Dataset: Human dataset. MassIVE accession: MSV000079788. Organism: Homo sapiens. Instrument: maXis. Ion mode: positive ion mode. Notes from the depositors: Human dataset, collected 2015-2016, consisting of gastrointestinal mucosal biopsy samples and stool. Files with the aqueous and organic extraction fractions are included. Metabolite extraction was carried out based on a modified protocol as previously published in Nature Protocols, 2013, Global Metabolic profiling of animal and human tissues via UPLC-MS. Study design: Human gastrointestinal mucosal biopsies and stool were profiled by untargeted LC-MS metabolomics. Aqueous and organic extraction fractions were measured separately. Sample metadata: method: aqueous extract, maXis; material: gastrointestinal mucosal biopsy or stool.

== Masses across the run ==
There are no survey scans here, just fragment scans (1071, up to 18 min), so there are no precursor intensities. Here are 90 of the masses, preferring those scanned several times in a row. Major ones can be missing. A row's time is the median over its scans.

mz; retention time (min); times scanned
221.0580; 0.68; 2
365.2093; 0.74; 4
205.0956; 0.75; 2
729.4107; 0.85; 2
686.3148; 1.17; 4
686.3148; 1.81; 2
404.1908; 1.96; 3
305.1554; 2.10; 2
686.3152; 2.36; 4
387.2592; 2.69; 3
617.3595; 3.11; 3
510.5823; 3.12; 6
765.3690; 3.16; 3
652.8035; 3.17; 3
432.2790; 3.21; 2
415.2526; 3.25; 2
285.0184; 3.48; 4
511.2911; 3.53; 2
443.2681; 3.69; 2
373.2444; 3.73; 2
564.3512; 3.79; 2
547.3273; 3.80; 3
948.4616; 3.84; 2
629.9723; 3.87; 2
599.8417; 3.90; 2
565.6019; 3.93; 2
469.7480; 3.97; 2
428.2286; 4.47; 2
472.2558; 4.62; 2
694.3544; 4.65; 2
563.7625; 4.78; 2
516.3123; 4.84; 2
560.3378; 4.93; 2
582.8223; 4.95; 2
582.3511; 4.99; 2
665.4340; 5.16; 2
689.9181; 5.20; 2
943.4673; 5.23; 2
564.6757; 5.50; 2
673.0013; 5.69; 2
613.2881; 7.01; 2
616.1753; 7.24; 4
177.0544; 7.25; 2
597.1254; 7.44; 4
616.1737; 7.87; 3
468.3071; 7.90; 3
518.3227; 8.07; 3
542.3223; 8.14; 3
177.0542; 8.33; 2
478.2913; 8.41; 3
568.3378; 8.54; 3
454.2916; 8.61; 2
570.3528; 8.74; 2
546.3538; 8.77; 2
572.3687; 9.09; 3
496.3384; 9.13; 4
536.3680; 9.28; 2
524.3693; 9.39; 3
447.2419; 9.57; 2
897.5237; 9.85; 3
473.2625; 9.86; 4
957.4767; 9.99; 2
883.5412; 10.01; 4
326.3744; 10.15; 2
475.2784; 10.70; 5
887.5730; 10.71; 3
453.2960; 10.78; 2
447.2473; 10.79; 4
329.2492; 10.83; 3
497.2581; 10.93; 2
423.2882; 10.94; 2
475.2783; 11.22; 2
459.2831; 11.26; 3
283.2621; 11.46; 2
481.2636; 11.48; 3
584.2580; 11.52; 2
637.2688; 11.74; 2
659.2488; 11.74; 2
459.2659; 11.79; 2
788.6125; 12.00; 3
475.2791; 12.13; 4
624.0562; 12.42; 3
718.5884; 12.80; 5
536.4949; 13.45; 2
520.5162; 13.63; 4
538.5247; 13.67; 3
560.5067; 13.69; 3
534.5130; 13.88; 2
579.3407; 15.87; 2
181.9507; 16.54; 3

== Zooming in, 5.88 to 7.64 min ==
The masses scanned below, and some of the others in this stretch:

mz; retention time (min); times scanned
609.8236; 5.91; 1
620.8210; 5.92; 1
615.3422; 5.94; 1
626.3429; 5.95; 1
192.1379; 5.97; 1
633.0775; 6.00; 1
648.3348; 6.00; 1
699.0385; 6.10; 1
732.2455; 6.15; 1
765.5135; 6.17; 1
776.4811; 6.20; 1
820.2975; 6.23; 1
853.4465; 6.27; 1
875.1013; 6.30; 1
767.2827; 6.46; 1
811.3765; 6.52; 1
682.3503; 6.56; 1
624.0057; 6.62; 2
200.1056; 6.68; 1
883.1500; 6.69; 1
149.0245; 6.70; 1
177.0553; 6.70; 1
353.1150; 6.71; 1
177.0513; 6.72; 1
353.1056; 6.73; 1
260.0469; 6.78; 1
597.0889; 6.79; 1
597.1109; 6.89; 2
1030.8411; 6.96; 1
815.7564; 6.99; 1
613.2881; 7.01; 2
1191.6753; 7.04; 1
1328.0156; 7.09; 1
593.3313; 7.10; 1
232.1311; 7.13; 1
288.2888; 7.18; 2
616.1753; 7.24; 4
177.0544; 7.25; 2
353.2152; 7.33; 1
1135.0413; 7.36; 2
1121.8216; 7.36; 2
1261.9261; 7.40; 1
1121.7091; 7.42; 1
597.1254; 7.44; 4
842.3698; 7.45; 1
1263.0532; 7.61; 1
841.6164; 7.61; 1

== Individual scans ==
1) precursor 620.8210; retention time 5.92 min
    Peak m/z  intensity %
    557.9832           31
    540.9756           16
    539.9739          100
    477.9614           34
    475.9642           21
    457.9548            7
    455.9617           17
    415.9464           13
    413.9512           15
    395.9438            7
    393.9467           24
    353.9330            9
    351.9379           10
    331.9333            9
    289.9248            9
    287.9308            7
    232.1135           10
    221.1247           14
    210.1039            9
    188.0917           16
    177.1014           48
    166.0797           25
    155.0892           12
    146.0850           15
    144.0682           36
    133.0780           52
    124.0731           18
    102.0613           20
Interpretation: Likely inorganic or metal-containing ion. A better scan would help confirm this.

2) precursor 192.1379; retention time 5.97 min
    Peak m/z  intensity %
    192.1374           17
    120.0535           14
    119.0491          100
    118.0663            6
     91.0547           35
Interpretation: Ion formula C12H18NO+; adduct and structure open. A better scan would help confirm this.
Fragment ions: 192.1374 C12H18NO+ (precursor); 119.0491 C8H7O+ (C4H11N lost); 91.0547 C7H7+

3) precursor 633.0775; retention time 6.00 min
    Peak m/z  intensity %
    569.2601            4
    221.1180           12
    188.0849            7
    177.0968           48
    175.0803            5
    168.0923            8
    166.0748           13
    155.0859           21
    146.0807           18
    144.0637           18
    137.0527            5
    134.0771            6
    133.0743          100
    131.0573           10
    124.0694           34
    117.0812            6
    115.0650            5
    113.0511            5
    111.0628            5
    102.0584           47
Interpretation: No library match. No confident formula. Small ions: 155.0859 C12H11+, 146.0807 C6H12NO3+.

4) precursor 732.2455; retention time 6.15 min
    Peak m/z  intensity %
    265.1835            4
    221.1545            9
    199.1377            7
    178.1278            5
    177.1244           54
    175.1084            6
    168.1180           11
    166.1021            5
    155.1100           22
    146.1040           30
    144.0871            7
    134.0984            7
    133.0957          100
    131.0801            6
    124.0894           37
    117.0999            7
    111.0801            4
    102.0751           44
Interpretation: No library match. No confident formula. Small ions: 133.0957 C5H13N2O2+, 131.0801 C5H11N2O2+.

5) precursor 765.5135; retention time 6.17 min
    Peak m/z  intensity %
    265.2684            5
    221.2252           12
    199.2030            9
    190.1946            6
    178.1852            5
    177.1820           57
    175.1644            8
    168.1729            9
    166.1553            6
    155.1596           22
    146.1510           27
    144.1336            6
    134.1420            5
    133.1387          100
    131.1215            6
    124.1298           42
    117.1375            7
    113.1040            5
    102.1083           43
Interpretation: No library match. No confident formula. Small ions: 168.1729 C11H22N+, 117.1375 C6H17N2+.

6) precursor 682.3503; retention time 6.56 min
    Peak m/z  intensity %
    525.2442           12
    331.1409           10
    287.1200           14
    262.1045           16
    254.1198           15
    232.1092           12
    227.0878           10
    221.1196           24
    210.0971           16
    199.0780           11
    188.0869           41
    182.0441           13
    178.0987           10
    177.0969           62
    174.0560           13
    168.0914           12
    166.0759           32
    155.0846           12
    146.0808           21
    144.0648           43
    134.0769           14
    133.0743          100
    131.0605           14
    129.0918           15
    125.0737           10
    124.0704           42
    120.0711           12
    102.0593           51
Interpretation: Formula C38H44FN7O4 ([M+H]+), rings plus double bonds: 20. No structure assigned.
Fragment ions: 254.1198 C13H17FNO3+; 210.0971 C8H12N5O2+; 188.0869 C12H11FN+; 177.0969 C5H13N4O3+; 168.0914 C8H11FN3+; 166.0759 C8H9FN3+; 155.0846 C12H11+; 146.0808 C6H12NO3+; 144.0648 C6H10NO3+; 129.0918 C7H13O2+

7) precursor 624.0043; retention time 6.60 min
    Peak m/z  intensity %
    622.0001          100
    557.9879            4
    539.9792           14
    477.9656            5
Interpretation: Likely inorganic or metal-containing ion.

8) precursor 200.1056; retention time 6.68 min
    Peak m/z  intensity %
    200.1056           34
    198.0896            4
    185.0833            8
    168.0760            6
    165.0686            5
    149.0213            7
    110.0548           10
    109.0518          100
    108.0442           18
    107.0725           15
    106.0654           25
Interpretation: Likely formula C13H13NO ([M+H]+, ion C13H14NO+).
Fragment ions: 200.1056 C13H14NO+ (precursor); 165.0686 C13H9+ (H2O + NH3 lost); 108.0442 C6H6NO+ (C7H8 lost); 106.0654 C7H8N+ (C6H6O lost)

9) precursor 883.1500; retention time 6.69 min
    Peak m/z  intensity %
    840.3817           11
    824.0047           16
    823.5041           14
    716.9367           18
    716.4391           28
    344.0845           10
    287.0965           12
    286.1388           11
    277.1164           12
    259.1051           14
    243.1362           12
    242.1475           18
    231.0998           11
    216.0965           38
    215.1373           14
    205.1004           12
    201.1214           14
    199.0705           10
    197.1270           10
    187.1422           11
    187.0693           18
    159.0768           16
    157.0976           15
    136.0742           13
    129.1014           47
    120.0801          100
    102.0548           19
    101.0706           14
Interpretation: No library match. No confident formula. Small ions: 102.0548 C4H8NO2+, 101.0706 C4H9N2O+.

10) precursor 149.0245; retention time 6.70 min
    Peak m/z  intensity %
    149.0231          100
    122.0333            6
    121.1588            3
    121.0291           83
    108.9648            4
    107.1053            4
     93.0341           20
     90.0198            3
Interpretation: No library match. No confident formula. Mass differences fit CO to 121.0291. Small ions: 93.0341 C6H5O+.

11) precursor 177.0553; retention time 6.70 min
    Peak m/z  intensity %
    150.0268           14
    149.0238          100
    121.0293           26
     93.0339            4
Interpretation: Ion formula C10H9O3+; adduct and structure open.
Structure candidates for C10H10O4 [M+H-H2O]+, most likely first: Monoethyl phthalate, CCOC(=O)c1ccccc1C(=O)O, p=22%; something else, p=78%
Fragment ions: 149.0238 C8H5O3+ (C2H4 lost); 121.0293 C7H5O2+ (C3H4O lost); 93.0339 C6H5O+ (C4H4O2 lost)

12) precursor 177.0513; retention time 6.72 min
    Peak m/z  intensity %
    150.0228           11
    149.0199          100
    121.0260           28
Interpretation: Tentative composition C8H10NaO3+. A better scan would help confirm this.
Fragment ions: 149.0199 C6H6NaO3+ (C2H4 lost); 121.0260 C5H6NaO2+ (C3H4O lost)

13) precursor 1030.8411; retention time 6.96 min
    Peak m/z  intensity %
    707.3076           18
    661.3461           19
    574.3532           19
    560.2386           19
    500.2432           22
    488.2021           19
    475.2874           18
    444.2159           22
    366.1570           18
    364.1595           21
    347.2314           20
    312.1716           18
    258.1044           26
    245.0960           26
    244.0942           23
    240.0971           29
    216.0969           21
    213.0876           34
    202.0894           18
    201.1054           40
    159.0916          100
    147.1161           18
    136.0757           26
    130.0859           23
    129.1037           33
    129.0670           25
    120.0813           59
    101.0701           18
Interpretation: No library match. No confident formula. Small ions: 120.0813 C8H10N+, 101.0701 C4H9N2O+. Often a marker: 120.0813 (phenylalanine immonium); isomers are possible.

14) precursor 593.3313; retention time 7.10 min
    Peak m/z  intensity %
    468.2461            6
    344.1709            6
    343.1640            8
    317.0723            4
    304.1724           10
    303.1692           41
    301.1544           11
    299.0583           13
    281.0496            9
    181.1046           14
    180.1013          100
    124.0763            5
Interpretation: [M+H]+ of C33H44N4O6; best candidate, uncertain: Urobilinogen, CCC1=C(C)C(Cc2[nH]c(Cc3[nH]c(CC4NC(=O)C(C)=C4CC)c(C)c3CCC(=O)O)c(CCC(=O)O)c2C)NC1=O. Likely class: Tetrapyrroles and derivatives.
Structure candidates for C33H44N4O6 [M+H]+, most likely first: Urobilinogen, CCC1=C(C)C(Cc2[nH]c(Cc3[nH]c(CC4NC(=O)C(C)=C4CC)c(C)c3CCC(=O)O)c(CCC(=O)O)c2C)NC1=O, p=61%; CCC1=C(C)C(Cc2[nH]c(Cc3[nH]c(CC4NC(=O)C(CC)=C4C)c(C)c3CCC(=O)O)c(CCC(=O)O)c2C)NC1=O, p=6%; something else, p=33%
Fragment ions: 468.2461 C26H34N3O5+; 343.1640 C19H23N2O4+; 303.1692 C17H23N2O3+; 301.1544 C17H21N2O3+; 281.0496 C10H9N4O6+; 180.1013 C10H14NO2+; 124.0763 C7H10NO+

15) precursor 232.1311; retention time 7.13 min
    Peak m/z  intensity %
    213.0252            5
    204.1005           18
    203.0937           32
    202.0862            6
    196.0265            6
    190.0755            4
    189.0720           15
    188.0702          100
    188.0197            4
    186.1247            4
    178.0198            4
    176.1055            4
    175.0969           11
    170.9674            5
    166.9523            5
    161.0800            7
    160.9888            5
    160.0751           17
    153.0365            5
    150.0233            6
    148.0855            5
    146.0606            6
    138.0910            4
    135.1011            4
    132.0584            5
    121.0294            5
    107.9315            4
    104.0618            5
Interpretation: [M+H]+ of C14H17NO2, probably 7-Diethylamino-4-methylcoumarin, CCN(CC)c1ccc2c(C)cc(=O)oc2c1.
Structure candidates for C14H17NO2 [M+H]+, most likely first: 7-Diethylamino-4-methylcoumarin, CCN(CC)c1ccc2c(C)cc(=O)oc2c1, p=75%; something else, p=25%
Fragment ions: 204.1005 C12H14NO2+ (C2H4 lost); 202.0862 C12H12NO2+ (C2H6 lost); 188.0702 C11H10NO2+ (C3H8 lost); 176.1055 C11H14NO+ (C3H4O lost); 160.0751 C10H10NO+ (C4H8O lost); 146.0606 C9H8NO+ (C5H10O lost); 138.0910 C8H12NO+ (C6H6O lost); 121.0294 C7H5O2+

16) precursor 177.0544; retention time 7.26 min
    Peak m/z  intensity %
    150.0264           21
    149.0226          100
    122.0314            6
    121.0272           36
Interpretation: Ion formula C10H9O3+; adduct and structure open. A better scan would help confirm this.
Structure candidates for C10H10O4 [M+H-H2O]+, most likely first: Monoethyl phthalate, CCOC(=O)c1ccccc1C(=O)O, p=32%; something else, p=68%
Fragment ions: 149.0226 C8H5O3+ (C2H4 lost); 121.0272 C7H5O2+ (C3H4O lost)

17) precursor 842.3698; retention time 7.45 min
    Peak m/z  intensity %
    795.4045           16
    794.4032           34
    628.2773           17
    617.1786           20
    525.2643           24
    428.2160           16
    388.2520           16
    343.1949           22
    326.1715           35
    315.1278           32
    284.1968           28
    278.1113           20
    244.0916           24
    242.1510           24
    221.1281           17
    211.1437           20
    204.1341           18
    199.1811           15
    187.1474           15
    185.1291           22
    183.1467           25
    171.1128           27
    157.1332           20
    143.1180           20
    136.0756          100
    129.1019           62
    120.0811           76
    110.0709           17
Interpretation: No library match. No confident formula. Small ions: 120.0811 C8H10N+. Often a marker: 120.0811 (phenylalanine immonium); isomers are possible.

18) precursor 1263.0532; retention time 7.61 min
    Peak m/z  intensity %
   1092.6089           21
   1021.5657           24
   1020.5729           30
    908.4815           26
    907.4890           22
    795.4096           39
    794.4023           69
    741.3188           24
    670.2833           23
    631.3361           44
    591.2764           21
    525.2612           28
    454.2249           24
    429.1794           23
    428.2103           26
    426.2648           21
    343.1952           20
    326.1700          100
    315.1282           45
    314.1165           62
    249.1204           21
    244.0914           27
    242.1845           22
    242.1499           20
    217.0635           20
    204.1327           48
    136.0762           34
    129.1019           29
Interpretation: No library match. No confident formula. Small ions: 136.0762 C8H10NO+. Often a marker: 136.0762 (tyrosine immonium); isomers are possible.

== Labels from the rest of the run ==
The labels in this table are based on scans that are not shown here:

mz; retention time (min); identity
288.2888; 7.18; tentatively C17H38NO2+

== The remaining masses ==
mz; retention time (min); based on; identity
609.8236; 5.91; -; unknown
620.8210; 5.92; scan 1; probably an inorganic or metal-containing ion
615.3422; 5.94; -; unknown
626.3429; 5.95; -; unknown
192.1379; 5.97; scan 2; probably C12H18NO+
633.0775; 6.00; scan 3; unknown
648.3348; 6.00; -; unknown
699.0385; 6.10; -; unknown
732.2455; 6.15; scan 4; unknown
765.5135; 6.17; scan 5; unknown
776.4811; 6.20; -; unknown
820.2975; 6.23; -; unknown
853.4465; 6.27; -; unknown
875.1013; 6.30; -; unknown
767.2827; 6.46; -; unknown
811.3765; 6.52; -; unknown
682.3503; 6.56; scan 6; probably C38H44FN7O4 [M+H]+
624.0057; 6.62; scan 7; probably an inorganic or metal-containing ion
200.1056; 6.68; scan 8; probably C13H13NO [M+H]+
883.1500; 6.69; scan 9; unknown
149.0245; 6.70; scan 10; unknown
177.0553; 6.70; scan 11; C10H9O3+
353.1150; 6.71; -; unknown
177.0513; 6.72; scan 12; tentatively C8H10NaO3+
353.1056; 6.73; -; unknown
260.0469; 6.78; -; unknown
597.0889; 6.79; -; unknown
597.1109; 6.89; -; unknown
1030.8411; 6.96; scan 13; unknown
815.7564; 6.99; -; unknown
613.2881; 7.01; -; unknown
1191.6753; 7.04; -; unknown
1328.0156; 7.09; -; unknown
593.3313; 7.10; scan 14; tentatively Urobilinogen, C33H44N4O6 [M+H]+
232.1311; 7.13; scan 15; likely 7-Diethylamino-4-methylcoumarin, C14H17NO2 [M+H]+, usually a lab contaminant
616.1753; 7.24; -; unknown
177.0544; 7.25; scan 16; probably C10H9O3+
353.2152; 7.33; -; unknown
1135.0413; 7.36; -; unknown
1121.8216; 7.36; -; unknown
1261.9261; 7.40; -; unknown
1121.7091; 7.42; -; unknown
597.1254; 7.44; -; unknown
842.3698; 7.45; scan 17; unknown
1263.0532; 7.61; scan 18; unknown
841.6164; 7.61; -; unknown